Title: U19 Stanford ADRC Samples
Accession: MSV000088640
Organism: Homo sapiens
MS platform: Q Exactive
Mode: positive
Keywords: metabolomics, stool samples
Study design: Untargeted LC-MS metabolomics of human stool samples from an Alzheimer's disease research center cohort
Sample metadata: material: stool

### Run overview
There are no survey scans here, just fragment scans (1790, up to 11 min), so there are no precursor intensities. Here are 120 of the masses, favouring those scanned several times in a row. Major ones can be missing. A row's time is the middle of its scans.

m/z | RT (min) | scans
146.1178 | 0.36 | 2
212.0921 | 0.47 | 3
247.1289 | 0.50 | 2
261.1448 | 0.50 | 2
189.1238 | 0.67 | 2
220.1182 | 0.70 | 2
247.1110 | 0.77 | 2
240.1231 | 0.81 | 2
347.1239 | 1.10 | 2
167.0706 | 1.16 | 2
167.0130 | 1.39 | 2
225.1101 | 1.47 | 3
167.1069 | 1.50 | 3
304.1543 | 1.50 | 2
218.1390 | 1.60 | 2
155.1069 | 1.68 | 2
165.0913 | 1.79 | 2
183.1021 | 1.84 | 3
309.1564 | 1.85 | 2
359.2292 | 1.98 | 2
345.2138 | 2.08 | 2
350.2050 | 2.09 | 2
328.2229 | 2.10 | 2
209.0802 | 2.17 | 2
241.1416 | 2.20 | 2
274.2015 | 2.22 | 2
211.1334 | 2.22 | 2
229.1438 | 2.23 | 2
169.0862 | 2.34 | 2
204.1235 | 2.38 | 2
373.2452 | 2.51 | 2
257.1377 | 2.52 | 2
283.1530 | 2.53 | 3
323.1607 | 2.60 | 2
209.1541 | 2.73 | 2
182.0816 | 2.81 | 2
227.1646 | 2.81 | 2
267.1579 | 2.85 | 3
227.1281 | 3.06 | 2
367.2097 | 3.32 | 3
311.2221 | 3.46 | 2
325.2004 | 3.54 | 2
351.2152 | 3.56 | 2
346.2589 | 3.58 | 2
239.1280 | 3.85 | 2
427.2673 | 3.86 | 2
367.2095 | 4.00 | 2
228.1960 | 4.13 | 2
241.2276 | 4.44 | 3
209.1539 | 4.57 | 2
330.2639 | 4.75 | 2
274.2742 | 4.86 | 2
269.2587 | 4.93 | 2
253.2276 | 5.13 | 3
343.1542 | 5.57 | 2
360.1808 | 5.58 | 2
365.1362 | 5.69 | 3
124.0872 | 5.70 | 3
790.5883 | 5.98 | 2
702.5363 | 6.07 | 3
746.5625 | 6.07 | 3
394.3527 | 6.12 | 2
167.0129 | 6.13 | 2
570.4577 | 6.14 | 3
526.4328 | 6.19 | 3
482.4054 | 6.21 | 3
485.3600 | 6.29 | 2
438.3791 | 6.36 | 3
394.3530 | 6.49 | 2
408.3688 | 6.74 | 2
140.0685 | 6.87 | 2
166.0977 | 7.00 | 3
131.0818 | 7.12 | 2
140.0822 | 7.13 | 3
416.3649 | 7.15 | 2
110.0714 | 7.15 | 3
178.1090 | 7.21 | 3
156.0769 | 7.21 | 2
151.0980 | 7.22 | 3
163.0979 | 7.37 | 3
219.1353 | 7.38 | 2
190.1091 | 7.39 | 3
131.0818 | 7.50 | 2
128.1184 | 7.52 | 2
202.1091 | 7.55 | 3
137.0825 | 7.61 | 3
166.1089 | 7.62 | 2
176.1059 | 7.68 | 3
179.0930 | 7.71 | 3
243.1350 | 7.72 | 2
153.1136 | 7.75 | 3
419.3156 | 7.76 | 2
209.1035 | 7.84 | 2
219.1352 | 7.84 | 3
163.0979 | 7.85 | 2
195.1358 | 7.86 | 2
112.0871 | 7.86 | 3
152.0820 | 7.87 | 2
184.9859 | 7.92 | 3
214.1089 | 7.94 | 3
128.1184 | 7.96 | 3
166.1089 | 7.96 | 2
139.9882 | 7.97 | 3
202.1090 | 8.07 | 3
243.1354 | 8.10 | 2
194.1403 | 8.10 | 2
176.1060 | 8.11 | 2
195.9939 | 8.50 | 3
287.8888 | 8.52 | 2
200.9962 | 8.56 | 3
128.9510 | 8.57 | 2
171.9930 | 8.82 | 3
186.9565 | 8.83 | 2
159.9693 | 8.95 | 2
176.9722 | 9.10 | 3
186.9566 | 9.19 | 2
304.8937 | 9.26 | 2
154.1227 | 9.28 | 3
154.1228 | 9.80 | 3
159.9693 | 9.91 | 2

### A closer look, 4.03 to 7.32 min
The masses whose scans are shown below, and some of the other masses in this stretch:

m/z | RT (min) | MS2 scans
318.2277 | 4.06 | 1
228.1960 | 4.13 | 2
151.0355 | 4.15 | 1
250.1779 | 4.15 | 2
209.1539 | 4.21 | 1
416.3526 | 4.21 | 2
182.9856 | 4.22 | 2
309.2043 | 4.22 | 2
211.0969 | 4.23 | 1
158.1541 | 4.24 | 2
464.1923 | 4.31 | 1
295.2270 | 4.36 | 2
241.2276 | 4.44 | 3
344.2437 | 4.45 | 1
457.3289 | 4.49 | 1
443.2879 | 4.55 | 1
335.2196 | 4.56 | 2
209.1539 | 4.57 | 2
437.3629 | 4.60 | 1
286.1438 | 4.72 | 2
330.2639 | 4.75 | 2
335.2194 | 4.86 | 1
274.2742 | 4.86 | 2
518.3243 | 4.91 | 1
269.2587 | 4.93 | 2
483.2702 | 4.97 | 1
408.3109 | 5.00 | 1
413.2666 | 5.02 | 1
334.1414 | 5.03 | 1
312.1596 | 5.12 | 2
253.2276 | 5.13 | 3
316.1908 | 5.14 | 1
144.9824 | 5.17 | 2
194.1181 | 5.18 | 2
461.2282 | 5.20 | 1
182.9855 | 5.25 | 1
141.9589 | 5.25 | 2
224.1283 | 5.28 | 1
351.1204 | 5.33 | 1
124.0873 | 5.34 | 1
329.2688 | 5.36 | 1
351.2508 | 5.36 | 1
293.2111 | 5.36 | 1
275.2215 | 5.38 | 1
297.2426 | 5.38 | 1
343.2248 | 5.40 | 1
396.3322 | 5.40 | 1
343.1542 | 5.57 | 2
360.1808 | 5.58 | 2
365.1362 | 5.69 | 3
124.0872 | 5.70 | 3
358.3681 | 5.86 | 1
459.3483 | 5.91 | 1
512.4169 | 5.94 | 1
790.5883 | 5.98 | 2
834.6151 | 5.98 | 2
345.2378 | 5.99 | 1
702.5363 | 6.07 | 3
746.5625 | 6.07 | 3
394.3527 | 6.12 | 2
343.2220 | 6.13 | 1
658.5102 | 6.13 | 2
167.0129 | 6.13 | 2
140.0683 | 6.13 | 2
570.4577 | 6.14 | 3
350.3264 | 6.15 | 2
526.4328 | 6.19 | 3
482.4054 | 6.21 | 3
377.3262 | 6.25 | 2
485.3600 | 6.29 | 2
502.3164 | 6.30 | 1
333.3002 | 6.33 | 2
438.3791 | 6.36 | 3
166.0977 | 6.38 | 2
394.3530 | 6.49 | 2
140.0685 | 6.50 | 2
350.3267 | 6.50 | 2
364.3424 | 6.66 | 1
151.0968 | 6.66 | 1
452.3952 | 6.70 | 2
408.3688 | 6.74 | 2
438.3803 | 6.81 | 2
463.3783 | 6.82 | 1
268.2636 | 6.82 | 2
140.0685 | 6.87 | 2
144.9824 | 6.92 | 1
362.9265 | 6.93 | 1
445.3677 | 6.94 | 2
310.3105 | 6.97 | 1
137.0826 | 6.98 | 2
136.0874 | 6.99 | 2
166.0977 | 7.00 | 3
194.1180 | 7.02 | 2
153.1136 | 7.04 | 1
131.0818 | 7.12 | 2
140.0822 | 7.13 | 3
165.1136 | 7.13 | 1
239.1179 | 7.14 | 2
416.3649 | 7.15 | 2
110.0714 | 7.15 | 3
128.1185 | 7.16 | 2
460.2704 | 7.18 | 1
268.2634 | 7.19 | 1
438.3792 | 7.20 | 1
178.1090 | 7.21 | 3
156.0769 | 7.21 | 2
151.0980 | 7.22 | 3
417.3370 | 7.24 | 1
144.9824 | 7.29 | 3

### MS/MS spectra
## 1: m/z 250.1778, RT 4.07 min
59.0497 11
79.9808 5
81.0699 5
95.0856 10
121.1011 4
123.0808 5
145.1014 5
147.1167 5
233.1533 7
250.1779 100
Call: Tentatively 13-aminotridec-8-enoic acid, NCCCCC=CCCCCCCC(=O)O or a related isomer (C13H25NO2, [M+Na]+). Confidence 0.61. Class: Fatty Acyls. Another ion of the same compound would help confirm this.
Fragment ions: 250.1779 C13H25NNaO2+ (precursor) | 147.1167 C11H15+ | 145.1014 C11H13+ | 123.0808 C8H11O+ | 121.1011 C9H13+ | 95.0856 C7H11+ | 81.0699 C6H9+ | 59.0497 C3H7O+

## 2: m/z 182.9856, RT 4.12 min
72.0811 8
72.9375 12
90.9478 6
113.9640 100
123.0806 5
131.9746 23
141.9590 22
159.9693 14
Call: Likely inorganic or metal-containing ion. Confidence 0.80.

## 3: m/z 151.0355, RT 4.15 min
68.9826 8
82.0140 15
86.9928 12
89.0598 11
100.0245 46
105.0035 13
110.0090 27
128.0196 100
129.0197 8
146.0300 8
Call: Likely magnesium adduct ion: MgC5H7N2O2+. Confidence 0.79.

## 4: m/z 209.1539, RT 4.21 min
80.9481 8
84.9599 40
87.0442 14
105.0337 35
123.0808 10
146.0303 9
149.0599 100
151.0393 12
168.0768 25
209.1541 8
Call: The ion is C13H21O2+. A better scan would help confirm this. Much of the strong signal is not assigned to this ion.

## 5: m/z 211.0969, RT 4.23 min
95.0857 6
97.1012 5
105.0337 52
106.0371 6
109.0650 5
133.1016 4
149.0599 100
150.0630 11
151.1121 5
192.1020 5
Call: Tentatively 2-(2-Hydroxyethoxy)ethyl benzoate, O=C(OCCOCCO)c1ccccc1 or a related isomer (C11H14O4, [M+H]+). Confidence 0.52.
Fragment ions: 149.0599 C9H9O2+ (C2H6O2 lost) | 133.1016 C10H13+ (CH2O4 lost) | 109.0650 C7H9O+ | 105.0337 C7H5O+ | 97.1012 C7H13+ | 95.0857 C7H11+
Ranked candidates for C11H14O4 [M+H]+: 2-(2-Hydroxyethoxy)ethyl benzoate, O=C(OCCOCCO)c1ccccc1 0.42 | not listed 0.58

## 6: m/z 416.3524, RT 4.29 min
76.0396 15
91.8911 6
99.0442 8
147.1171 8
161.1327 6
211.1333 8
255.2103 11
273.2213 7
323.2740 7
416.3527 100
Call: Tentatively Tomatidine, CC1CCC2(NC1)OC1CC3C4CCC5CC(O)CCC5(C)C4CCC3(C)C1C2C or a related isomer (C27H45NO2, [M+H]+). A better scan would help confirm this. Confidence 0.69.
Fragment ions: 416.3527 C27H46NO2+ (precursor) | 323.2740 C24H35+ | 273.2213 C19H29O+ | 255.2103 C19H27+ | 161.1327 C12H17+ | 147.1171 C11H15+ | 99.0442 C5H7O2+ | 76.0396 C2H6NO2+
Ranked candidates for C27H45NO2 [M+H]+: Tomatidine, CC1CCC2(NC1)OC1CC3C4CCC5CC(O)CCC5(C)C4CCC3(C)C1C2C 0.36 | CC1=C(CCC(C)CN)OC2CC3C4CCC5CC(O)CCC5(C)C4CCC3(C)C12 0.12 | Jurubidine, CC1CCC2(OC1)OC1CC3C4CCC5CC(N)CCC5(C)C4CCC3(C)C1C2C 0.10 | Teinemine, CC1CCC(C(C)C2C(O)CC3C4CC=C5CC(O)CCC5(C)C4CCC32C)NC1 0.03 | not listed 0.39

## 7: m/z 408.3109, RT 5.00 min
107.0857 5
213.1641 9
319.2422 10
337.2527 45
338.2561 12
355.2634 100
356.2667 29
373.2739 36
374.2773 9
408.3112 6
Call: Tentatively 7alpha-hydroxy-3-oxo-5beta-cholan-24-oate, CC(CCC(=O)O)C1CCC2C3C(O)CC4CC(=O)CCC4(C)C3CCC12C or a related isomer (C24H38O4, [M+NH4]+). Confidence 0.68.
Fragment ions: 408.3112 C24H42NO4+ (precursor) | 373.2739 C24H37O3+ (H2O + NH3 lost) | 355.2634 C24H35O2+ (2 H2O + NH3 lost) | 337.2527 C24H33O+ | 319.2422 C24H31+ | 213.1641 C16H21+ | 107.0857 C8H11+

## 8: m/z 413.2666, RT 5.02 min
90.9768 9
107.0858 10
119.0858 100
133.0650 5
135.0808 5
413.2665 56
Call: Appears at about the same time as scan 7, and the two masses fit one molecule, C24H38O4, as [M+NH4]+ there and [M+Na]+ here. Tentatively 7alpha-hydroxy-3-oxo-5beta-cholan-24-oate, CC(CCC(=O)O)C1CCC2C3C(O)CC4CC(=O)CCC4(C)C3CCC12C or a related isomer (C24H38O4, [M+Na]+). Confidence 0.55.
Fragment ions: 413.2665 C24H38NaO4+ (precursor) | 135.0808 C9H11O+ | 133.0650 C9H9O+ | 119.0858 C9H11+ | 107.0858 C8H11+
Ranked candidates for C24H38O4 [M+Na]+: 7alpha-hydroxy-3-oxo-5beta-cholan-24-oate, CC(CCC(=O)O)C1CCC2C3C(O)CC4CC(=O)CCC4(C)C3CCC12C 0.26 | CC(CCC(=O)O)C1CCC2C3CC(=O)C4CC(O)CCC4(C)C3CCC12C 0.17 | Apocholic acid, CC(CCC(=O)O)C1CCC2=C3CCC4CC(O)CCC4(C)C3CC(O)C21C 0.13 | 3beta-Hydroxy-11-oxo-5beta-cholan-24-oic Acid, CC(CCC(=O)O)C1CCC2C3CCC4CC(O)CCC4(C)C3C(=O)CC12C 0.07 | not listed 0.37

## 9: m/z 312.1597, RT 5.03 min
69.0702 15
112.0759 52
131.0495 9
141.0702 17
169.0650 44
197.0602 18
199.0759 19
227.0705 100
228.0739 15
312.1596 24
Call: Likely Piperettine, O=C(C=CC=CC=Cc1ccc2c(c1)OCO2)N1CCCCC1 (C19H21NO3, [M+H]+). Confidence 0.72.
Fragment ions: 312.1596 C19H22NO3+ (precursor) | 227.0705 C14H11O3+ (C5H11N lost) | 199.0759 C13H11O2+ | 197.0602 C13H9O2+ | 169.0650 C12H9O+ | 141.0702 C11H9+ | 131.0495 C9H7O+ | 112.0759 C6H10NO+ | 69.0702 C5H9+
Ranked candidates for C19H21NO3 [M+H]+: Piperettine, O=C(C=CC=CC=Cc1ccc2c(c1)OCO2)N1CCCCC1 0.72 | not listed 0.28

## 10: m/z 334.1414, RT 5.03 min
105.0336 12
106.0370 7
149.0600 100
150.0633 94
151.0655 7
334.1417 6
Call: [M+Na]+ of C19H21NO3; best candidate, uncertain: Piperettine, O=C(C=CC=CC=Cc1ccc2c(c1)OCO2)N1CCCCC1. Confidence 0.67. Class: Benzodioxoles. Another ion of the same compound would help confirm this.
Fragment ions: 334.1417 C19H21NNaO3+ (precursor) | 149.0600 C9H9O2+ | 105.0336 C7H5O+

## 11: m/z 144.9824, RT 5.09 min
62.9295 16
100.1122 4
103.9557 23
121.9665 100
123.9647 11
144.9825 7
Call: Likely inorganic or metal-containing ion. Confidence 0.80.

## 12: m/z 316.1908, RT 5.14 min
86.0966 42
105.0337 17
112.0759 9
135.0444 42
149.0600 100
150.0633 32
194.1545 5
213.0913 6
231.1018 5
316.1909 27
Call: Ion C19H26NO3+, likely [M+H]+ of C19H25NO3; structure open. A better scan would help confirm this. Confidence 0.74.
Fragment ions: 316.1909 C19H26NO3+ (precursor) | 231.1018 C14H15O3+ (C5H11N lost) | 213.0913 C14H13O2+ | 194.1545 C12H20NO+ | 149.0600 C9H9O2+ | 135.0444 C8H7O2+ | 112.0759 C6H10NO+ | 105.0337 C7H5O+ | 86.0966 C5H12N+
Ranked candidates for C19H25NO3 [M+H]+: N-de(phenylethyl)isohericerin, COc1cc2c(c(O)c1CC=C(C)CCC=C(C)C)CNC2=O 0.35 | COc1cc2c(c(O)c1CC=C(C)CCC=C(C)C)C(=O)NC2 0.12 | not listed 0.53

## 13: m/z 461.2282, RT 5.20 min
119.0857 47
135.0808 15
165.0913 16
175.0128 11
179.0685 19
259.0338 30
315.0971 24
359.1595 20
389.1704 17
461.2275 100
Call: Ion formula probably C20H39NaO8P+. Confidence 0.65.
Fragment ions: 461.2275 C20H39NaO8P+ (precursor) | 389.1704 C16H31NaO7P+ (C4H8O lost) | 359.1595 C15H29NaO6P+ | 315.0971 C12H21NaO6P+ | 259.0338 C8H13NaO6P+ | 179.0685 C8H12NaO3+ | 175.0128 C4H9NaO4P+ | 165.0913 C10H13O2+ | 135.0808 C9H11O+ | 119.0857 C9H11+

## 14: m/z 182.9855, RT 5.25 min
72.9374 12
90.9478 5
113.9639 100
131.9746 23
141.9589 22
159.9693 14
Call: Likely inorganic or metal-containing ion. Confidence 0.80.

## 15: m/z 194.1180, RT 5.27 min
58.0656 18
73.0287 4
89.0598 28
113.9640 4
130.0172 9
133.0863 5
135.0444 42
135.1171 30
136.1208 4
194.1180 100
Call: Ion formula probably C11H16NO2+. Confidence 0.80.
Fragment ions: 194.1180 C11H16NO2+ (precursor) | 135.1171 C10H15+ (CHNO2 lost) | 135.0444 C8H7O2+ (C3H9N lost) | 73.0287 C3H5O2+ | 58.0656 C3H8N+

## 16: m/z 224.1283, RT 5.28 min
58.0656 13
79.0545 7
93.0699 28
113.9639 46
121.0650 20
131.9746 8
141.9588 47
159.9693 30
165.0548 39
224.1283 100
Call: The ion is C12H18NO3+. A better scan would help confirm this.

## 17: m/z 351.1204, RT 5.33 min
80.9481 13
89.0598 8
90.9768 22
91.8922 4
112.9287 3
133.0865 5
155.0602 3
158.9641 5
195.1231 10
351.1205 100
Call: The ion is C19H20NaO5+. Another ion of the same compound would help confirm this.

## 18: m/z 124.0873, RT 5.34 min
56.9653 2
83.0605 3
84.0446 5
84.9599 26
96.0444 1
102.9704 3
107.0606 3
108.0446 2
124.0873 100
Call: Ion formula probably C6H10N3+. The call may need more than this one scan.

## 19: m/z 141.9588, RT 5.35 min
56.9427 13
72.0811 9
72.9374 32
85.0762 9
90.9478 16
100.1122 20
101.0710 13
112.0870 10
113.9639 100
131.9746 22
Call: Likely iron adduct ion: FeC3H4NO2+. A better scan would help confirm this. Confidence 0.95.

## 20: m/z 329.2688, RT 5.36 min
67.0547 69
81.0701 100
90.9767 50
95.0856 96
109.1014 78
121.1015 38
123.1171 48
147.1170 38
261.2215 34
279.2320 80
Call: Low-mass fragments fit 123.1171 C9H15+, 121.1015 C9H13+, 109.1014 C8H13+, 95.0856 C7H11+, 81.0701 C6H9+, 67.0547 C5H7+.

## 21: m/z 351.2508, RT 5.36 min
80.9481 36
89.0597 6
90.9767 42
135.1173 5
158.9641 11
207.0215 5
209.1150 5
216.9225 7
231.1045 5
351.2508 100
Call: Low-mass fragments fit 135.1173 C10H15+, 89.0597 C4H9O2+.

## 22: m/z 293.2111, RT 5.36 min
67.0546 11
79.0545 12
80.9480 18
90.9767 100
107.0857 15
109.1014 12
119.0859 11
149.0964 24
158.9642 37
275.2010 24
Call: The ion is C18H29O3+. Much of the strong signal is not assigned to this ion.

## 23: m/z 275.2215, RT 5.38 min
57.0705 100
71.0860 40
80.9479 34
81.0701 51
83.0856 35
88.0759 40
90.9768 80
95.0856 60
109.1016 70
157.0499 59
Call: Lipid MG 12:0 (C15H30O4, [M+H]+); chains and positions are not fixed.

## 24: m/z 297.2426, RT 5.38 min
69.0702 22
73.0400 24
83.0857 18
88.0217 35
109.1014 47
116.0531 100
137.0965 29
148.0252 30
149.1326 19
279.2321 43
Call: The ion is C18H33O3+. Confidence 0.99.
Fragment ions: 279.2321 C18H31O2+ (H2O lost) | 149.1326 C11H17+ | 137.0965 C9H13O+ | 109.1014 C8H13+ | 83.0857 C6H11+ | 69.0702 C5H9+

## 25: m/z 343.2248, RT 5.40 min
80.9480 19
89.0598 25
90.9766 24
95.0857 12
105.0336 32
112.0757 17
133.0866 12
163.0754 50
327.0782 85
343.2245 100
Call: Ion formula probably C20H32NaO3+. A better scan would help confirm this.

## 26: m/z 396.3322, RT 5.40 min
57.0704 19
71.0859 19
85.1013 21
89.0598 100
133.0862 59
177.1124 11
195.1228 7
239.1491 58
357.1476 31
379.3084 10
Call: Tentatively 2-[2-[2-[2-(2-decoxyethoxy)ethoxy]ethoxy]ethoxy]ethanol, CCCCCCCCCCOCCOCCOCCOCCOCCO or a related isomer (C20H42O6, [M+NH4]+). Confidence 0.65.
Fragment ions: 239.1491 C10H23O6+ | 195.1228 C8H19O5+ | 177.1124 C8H17O4+ | 133.0862 C6H13O3+ | 89.0598 C4H9O2+ | 85.1013 C6H13+ | 71.0859 C5H11+ | 57.0704 C4H9+

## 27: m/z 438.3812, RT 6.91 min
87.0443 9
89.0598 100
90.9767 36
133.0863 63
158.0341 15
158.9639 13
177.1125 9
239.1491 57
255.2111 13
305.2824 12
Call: Ion C23H52NO6+, likely [M+NH4]+ of C23H48O6; structure open. Confidence 0.86. Class: Organooxygen compounds.
Fragment ions: 239.1491 C10H23O6+ | 87.0443 C4H7O2+
Ranked candidates for C23H48O6 [M+NH4]+: 2-[2-[2-[2-(2-tridecoxyethoxy)ethoxy]ethoxy]ethoxy]ethanol, CCCCCCCCCCCCCOCCOCCOCCOCCOCCO 0.13 | CCCCCCCCCCCC(C)OCCOCCOCCOCCOCCO (in silico) 0.08 | CCCCCCCC(CCCCC)OCCOCCOCCOCCOCCO 0.03 | not listed 0.76

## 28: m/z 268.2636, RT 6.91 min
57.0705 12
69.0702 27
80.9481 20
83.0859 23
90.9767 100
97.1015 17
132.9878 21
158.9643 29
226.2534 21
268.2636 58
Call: Ion formula probably C17H34NO+. Much of the strong signal is not assigned to this ion.

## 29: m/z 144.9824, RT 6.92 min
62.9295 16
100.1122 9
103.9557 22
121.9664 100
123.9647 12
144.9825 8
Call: Likely inorganic or metal-containing ion. Confidence 0.80.

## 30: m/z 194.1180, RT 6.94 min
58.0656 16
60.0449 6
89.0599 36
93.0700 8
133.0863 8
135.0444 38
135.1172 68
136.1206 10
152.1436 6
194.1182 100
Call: Ion formula probably C11H16NO2+. Confidence 0.80.
Fragment ions: 194.1182 C11H16NO2+ (precursor) | 135.1172 C10H15+ (CHNO2 lost) | 135.0444 C8H7O2+ (C3H9N lost) | 93.0700 C7H9+ | 60.0449 C2H6NO+ | 58.0656 C3H8N+

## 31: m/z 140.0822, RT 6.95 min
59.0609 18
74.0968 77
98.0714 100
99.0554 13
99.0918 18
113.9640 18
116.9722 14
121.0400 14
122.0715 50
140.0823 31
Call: Ion C6H10N3O+, likely [M+H]+ of C6H9N3O; structure open. Confidence 0.89.
Fragment ions: 140.0823 C6H10N3O+ (precursor) | 122.0715 C6H8N3+ (H2O lost) | 99.0554 C4H7N2O+ (C2H3N lost) | 98.0714 C4H8N3+ (C2H2O lost) | 59.0609 C2H7N2+ (C4H3NO lost)

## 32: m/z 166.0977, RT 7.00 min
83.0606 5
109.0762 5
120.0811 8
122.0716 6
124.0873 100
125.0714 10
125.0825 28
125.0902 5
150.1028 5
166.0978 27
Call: Ion C8H12N3O+, likely [M+H]+ of C8H11N3O; structure open. Confidence 0.89.
Fragment ions: 166.0978 C8H12N3O+ (precursor) | 125.0714 C6H9N2O+ (C2H3N lost) | 124.0873 C6H10N3+ (C2H2O lost) | 122.0716 C6H8N3+ (C2H4O lost) | 109.0762 C6H9N2+ (C2H3NO lost) | 83.0606 C4H7N2+ (C4H5NO lost)
Ranked candidates for C8H11N3O [M+H]+: N-(2,5-dimethylpyrimidin-4-yl)acetamide, CC(=O)Nc1nc(C)ncc1C (in silico) 0.09 | CC(=O)Nc1cnc(C)nc1C (in silico) 0.04 | CC(=O)Nc1nc(C)cnc1C (in silico) 0.04 | not listed 0.83

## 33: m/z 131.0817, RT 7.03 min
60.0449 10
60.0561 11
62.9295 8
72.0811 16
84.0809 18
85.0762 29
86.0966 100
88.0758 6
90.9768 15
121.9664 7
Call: Ion C5H11N2O2+, likely [M+H]+ of C5H10N2O2; structure open. Much of the strong signal is not assigned to this ion.

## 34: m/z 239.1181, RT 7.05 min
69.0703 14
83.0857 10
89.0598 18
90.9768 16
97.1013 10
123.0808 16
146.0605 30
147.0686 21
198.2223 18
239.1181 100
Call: Ion formula probably C15H15N2O+. The call may need more than this one scan. Confidence 0.84.
Fragment ions: 239.1181 C15H15N2O+ (precursor) | 147.0686 C9H9NO+• | 146.0605 C9H8NO+ (C6H7N lost) | 123.0808 C8H11O+ | 69.0703 C5H9+

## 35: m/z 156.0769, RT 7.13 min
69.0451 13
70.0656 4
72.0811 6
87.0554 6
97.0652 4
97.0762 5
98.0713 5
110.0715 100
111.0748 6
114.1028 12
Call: [M+H]+ of C6H9N3O2; best candidate, uncertain: histidine, NC(Cc1c[nH]cn1)C(=O)O. Confidence 0.62.
Fragment ions: 110.0715 C5H8N3+ (CH2O2 lost) | 98.0713 C4H8N3+ (C2H2O2 lost) | 97.0762 C5H9N2+ (CHNO2 lost) | 87.0554 C3H7N2O+ (C3H3NO lost) | 72.0811 C4H10N+ (C2N2O2 lost) | 70.0656 C4H8N+ (C2H2N2O2 lost) | 69.0451 C3H5N2+ (C3H5NO2 lost)
Ranked candidates for C6H9N3O2 [M+H]+: histidine, NC(Cc1c[nH]cn1)C(=O)O 0.62 | not listed 0.38

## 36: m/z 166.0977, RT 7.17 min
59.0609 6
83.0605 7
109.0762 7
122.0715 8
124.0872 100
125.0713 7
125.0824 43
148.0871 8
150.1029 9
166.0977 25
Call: Ion C8H12N3O+, likely [M+H]+ of C8H11N3O; structure open. Confidence 0.89.
Fragment ions: 166.0977 C8H12N3O+ (precursor) | 148.0871 C8H10N3+ (H2O lost) | 125.0713 C6H9N2O+ (C2H3N lost) | 124.0872 C6H10N3+ (C2H2O lost) | 122.0715 C6H8N3+ (C2H4O lost) | 109.0762 C6H9N2+ (C2H3NO lost) | 83.0605 C4H7N2+ (C4H5NO lost) | 59.0609 C2H7N2+
Ranked candidates for C8H11N3O [M+H]+: N-(2,5-dimethylpyrimidin-4-yl)acetamide, CC(=O)Nc1nc(C)ncc1C (in silico) 0.09 | CC(=O)Nc1cnc(C)nc1C (in silico) 0.04 | CC(=O)Nc1nc(C)cnc1C (in silico) 0.04 | not listed 0.83

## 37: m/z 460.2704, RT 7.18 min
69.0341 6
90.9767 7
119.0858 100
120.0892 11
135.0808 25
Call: The ion is C26H38NO6+. A better scan would help confirm this. Confidence 0.93.
Fragment ions: 135.0808 C9H11O+ | 119.0858 C9H11+ | 69.0341 C4H5O+

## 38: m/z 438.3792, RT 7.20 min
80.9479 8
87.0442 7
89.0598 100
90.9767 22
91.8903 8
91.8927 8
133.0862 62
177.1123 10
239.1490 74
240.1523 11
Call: Ion C23H52NO6+, likely [M+NH4]+ of C23H48O6; structure open. Confidence 0.88. Class: Organooxygen compounds.
Fragment ions: 239.1490 C10H23O6+ | 87.0442 C4H7O2+
Ranked candidates for C23H48O6 [M+NH4]+: 2-[2-[2-[2-(2-tridecoxyethoxy)ethoxy]ethoxy]ethoxy]ethanol, CCCCCCCCCCCCCOCCOCCOCCOCCOCCO 0.13 | CCCCCCCCCCCC(C)OCCOCCOCCOCCOCCO (in silico) 0.08 | CCCCCCCC(CCCCC)OCCOCCOCCOCCOCCO 0.03 | not listed 0.76

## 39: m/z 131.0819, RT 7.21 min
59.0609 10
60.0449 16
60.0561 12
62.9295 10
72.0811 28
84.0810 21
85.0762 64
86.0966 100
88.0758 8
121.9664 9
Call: Ion C5H11N2O2+, likely [M+H]+ of C5H10N2O2; structure open.

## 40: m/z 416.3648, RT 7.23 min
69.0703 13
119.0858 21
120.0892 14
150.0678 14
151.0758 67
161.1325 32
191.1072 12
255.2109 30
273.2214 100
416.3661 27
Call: Low-mass fragments fit 161.1325 C12H17+, 151.0758 C9H11O2+, 119.0858 C9H11+, 69.0703 C5H9+.

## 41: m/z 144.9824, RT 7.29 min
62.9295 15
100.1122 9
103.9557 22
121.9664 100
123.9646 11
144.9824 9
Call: Likely inorganic or metal-containing ion. Confidence 0.80.

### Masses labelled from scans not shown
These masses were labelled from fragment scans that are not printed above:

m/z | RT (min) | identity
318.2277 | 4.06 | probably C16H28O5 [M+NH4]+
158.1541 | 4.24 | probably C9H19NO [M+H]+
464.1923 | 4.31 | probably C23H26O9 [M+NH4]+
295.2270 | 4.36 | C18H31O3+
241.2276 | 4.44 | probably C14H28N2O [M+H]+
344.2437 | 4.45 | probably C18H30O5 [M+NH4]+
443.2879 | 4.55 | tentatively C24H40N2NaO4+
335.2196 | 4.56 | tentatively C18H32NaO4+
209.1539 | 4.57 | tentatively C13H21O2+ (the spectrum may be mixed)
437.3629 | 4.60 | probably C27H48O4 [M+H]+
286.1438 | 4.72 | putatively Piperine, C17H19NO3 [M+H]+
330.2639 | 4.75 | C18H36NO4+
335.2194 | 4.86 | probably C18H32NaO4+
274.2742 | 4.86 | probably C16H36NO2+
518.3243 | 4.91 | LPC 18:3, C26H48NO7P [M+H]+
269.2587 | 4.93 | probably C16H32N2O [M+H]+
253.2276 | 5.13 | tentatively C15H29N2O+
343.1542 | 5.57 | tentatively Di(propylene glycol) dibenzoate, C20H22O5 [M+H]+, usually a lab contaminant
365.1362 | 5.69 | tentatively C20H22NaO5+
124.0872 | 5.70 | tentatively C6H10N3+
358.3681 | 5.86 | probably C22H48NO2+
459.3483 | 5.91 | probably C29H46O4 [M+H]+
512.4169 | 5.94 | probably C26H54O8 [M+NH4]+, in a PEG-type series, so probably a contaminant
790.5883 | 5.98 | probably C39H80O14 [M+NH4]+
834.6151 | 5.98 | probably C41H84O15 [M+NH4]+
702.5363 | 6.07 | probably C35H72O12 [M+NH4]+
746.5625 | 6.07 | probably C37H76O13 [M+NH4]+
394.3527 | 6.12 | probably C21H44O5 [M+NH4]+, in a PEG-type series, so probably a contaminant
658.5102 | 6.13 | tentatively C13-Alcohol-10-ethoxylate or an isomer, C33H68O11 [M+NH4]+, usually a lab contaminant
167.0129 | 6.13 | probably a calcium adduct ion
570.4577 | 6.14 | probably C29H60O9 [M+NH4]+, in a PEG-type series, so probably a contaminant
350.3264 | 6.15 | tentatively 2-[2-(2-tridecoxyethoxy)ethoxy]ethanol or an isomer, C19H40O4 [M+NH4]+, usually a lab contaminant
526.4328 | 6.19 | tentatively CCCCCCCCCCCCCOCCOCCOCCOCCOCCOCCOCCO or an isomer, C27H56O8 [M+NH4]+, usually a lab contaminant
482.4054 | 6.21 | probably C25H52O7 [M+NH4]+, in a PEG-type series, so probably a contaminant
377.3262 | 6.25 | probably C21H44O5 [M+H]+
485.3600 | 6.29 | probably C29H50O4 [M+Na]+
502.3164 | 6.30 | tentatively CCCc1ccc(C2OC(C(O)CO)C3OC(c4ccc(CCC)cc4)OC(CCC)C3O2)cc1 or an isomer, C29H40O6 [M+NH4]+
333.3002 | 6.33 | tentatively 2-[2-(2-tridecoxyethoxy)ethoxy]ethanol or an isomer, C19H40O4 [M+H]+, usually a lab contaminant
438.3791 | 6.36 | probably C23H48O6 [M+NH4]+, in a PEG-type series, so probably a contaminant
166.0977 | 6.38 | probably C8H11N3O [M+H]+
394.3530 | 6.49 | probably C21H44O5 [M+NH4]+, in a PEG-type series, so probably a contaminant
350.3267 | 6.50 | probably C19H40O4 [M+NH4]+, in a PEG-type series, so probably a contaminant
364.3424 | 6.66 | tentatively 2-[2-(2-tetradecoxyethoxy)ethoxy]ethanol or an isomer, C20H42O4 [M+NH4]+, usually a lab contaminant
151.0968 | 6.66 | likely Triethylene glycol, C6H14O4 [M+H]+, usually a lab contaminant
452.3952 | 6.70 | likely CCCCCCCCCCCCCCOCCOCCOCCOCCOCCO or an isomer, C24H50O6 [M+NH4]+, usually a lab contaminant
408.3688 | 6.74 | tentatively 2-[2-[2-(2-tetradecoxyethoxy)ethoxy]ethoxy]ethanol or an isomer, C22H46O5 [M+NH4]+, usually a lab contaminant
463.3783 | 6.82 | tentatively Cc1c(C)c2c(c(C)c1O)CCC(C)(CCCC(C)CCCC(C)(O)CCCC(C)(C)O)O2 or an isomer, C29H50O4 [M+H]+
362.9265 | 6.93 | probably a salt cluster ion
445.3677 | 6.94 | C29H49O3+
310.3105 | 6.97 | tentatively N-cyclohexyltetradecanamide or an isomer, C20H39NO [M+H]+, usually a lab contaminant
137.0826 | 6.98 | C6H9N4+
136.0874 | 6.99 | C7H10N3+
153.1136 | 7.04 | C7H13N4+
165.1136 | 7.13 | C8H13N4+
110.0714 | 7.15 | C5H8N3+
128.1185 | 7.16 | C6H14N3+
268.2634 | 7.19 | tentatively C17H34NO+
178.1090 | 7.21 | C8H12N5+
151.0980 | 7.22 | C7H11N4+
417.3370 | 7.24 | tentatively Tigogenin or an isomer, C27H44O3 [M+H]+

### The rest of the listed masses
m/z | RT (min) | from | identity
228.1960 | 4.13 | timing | probably [M+H]+ of the molecule that gives 250.1779 (tentatively 13-aminotridec-8-enoic acid or an isomer)
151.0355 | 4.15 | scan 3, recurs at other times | probably a magnesium adduct ion (perhaps background, or a peak's tail)
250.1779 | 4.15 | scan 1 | tentatively 13-aminotridec-8-enoic acid or an isomer, C13H25NO2 [M+Na]+
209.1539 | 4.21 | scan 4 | probably C13H21O2+ (the spectrum may be mixed)
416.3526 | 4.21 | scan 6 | tentatively Tomatidine or an isomer, C27H45NO2 [M+H]+
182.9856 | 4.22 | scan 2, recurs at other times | probably an inorganic or metal-containing ion (perhaps background, or a peak's tail)
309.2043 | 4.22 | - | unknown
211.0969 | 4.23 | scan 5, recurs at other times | tentatively 2-(2-Hydroxyethoxy)ethyl benzoate or an isomer, C11H14O4 [M+H]+, usually a lab contaminant (perhaps background, or a peak's tail)
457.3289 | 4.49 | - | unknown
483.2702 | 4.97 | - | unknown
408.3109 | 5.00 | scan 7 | tentatively 7alpha-hydroxy-3-oxo-5beta-cholan-24-oate or an isomer, C24H38O4 [M+NH4]+
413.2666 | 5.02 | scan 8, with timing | probably [M+Na]+ of the molecule that gives 408.3109 (tentatively 7alpha-hydroxy-3-oxo-5beta-cholan-24-oate or an isomer)
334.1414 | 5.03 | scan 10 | tentatively Piperettine, C19H21NO3 [M+Na]+
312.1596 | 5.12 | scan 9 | likely Piperettine, C19H21NO3 [M+H]+
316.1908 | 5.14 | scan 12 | probably C19H25NO3 [M+H]+
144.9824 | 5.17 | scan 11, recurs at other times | probably an inorganic or metal-containing ion (perhaps background, or a peak's tail)
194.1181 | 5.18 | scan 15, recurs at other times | tentatively C11H16NO2+ (perhaps background, or a peak's tail)
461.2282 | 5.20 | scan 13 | tentatively C20H39NaO8P+
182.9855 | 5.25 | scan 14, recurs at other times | probably an inorganic or metal-containing ion (perhaps background, or a peak's tail)
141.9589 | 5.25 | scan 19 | probably an iron adduct ion
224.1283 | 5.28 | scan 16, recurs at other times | probably C12H18NO3+ (perhaps background, or a peak's tail)
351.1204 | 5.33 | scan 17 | probably C19H20NaO5+
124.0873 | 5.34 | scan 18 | tentatively C6H10N3+
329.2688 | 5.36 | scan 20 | unknown
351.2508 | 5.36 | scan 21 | unknown
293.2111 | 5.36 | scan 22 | probably C18H29O3+ (the spectrum may be mixed)
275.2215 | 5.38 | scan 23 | likely MG 12:0, C15H30O4 [M+H]+
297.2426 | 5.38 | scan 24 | C18H33O3+
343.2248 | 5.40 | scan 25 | tentatively C20H32NaO3+
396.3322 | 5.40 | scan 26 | tentatively 2-[2-[2-[2-(2-decoxyethoxy)ethoxy]ethoxy]ethoxy]ethanol or an isomer, C20H42O6 [M+NH4]+, usually a lab contaminant
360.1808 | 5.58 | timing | probably [M+NH4]+ of the molecule that gives 343.1542 (tentatively Di(propylene glycol) dibenzoate), usually a lab contaminant
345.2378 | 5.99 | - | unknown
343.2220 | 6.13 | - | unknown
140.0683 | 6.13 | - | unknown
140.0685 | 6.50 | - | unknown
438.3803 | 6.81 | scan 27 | probably C23H48O6 [M+NH4]+, in a PEG-type series, so probably a contaminant
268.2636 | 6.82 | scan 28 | tentatively C17H34NO+ (the spectrum may be mixed)
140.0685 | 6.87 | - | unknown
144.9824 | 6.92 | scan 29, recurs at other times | probably an inorganic or metal-containing ion (perhaps background, or a peak's tail)
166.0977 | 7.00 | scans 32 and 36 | probably C8H11N3O [M+H]+
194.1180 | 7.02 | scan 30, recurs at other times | tentatively C11H16NO2+ (perhaps background, or a peak's tail)
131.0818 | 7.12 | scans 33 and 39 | probably C5H10N2O2 [M+H]+ (the spectrum may be mixed)
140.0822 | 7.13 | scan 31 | probably C6H9N3O [M+H]+
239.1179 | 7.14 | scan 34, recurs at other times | tentatively C15H15N2O+ (perhaps background, or a peak's tail)
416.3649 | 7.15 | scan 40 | unknown
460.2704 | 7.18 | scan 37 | probably C26H38NO6+
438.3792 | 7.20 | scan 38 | probably C23H48O6 [M+NH4]+
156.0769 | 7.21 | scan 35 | tentatively histidine, C6H9N3O2 [M+H]+
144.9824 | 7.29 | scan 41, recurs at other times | probably an inorganic or metal-containing ion (perhaps background, or a peak's tail)

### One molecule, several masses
- At 4.15 min, 2 masses probably come from one molecule, tentatively 13-aminotridec-8-enoic acid or an isomer (C13H25NO2): 250.1779 [M+Na]+ and 228.1960 [M+H]+.
- At 5.00 min, 2 masses probably come from one molecule, tentatively 7alpha-hydroxy-3-oxo-5beta-cholan-24-oate or an isomer (C24H38O4): 408.3109 [M+NH4]+ and 413.2666 [M+Na]+.
- At 5.57 min, 2 masses probably come from one molecule, tentatively Di(propylene glycol) dibenzoate (C20H22O5), usually a lab contaminant: 343.1542 [M+H]+ and 360.1808 [M+NH4]+.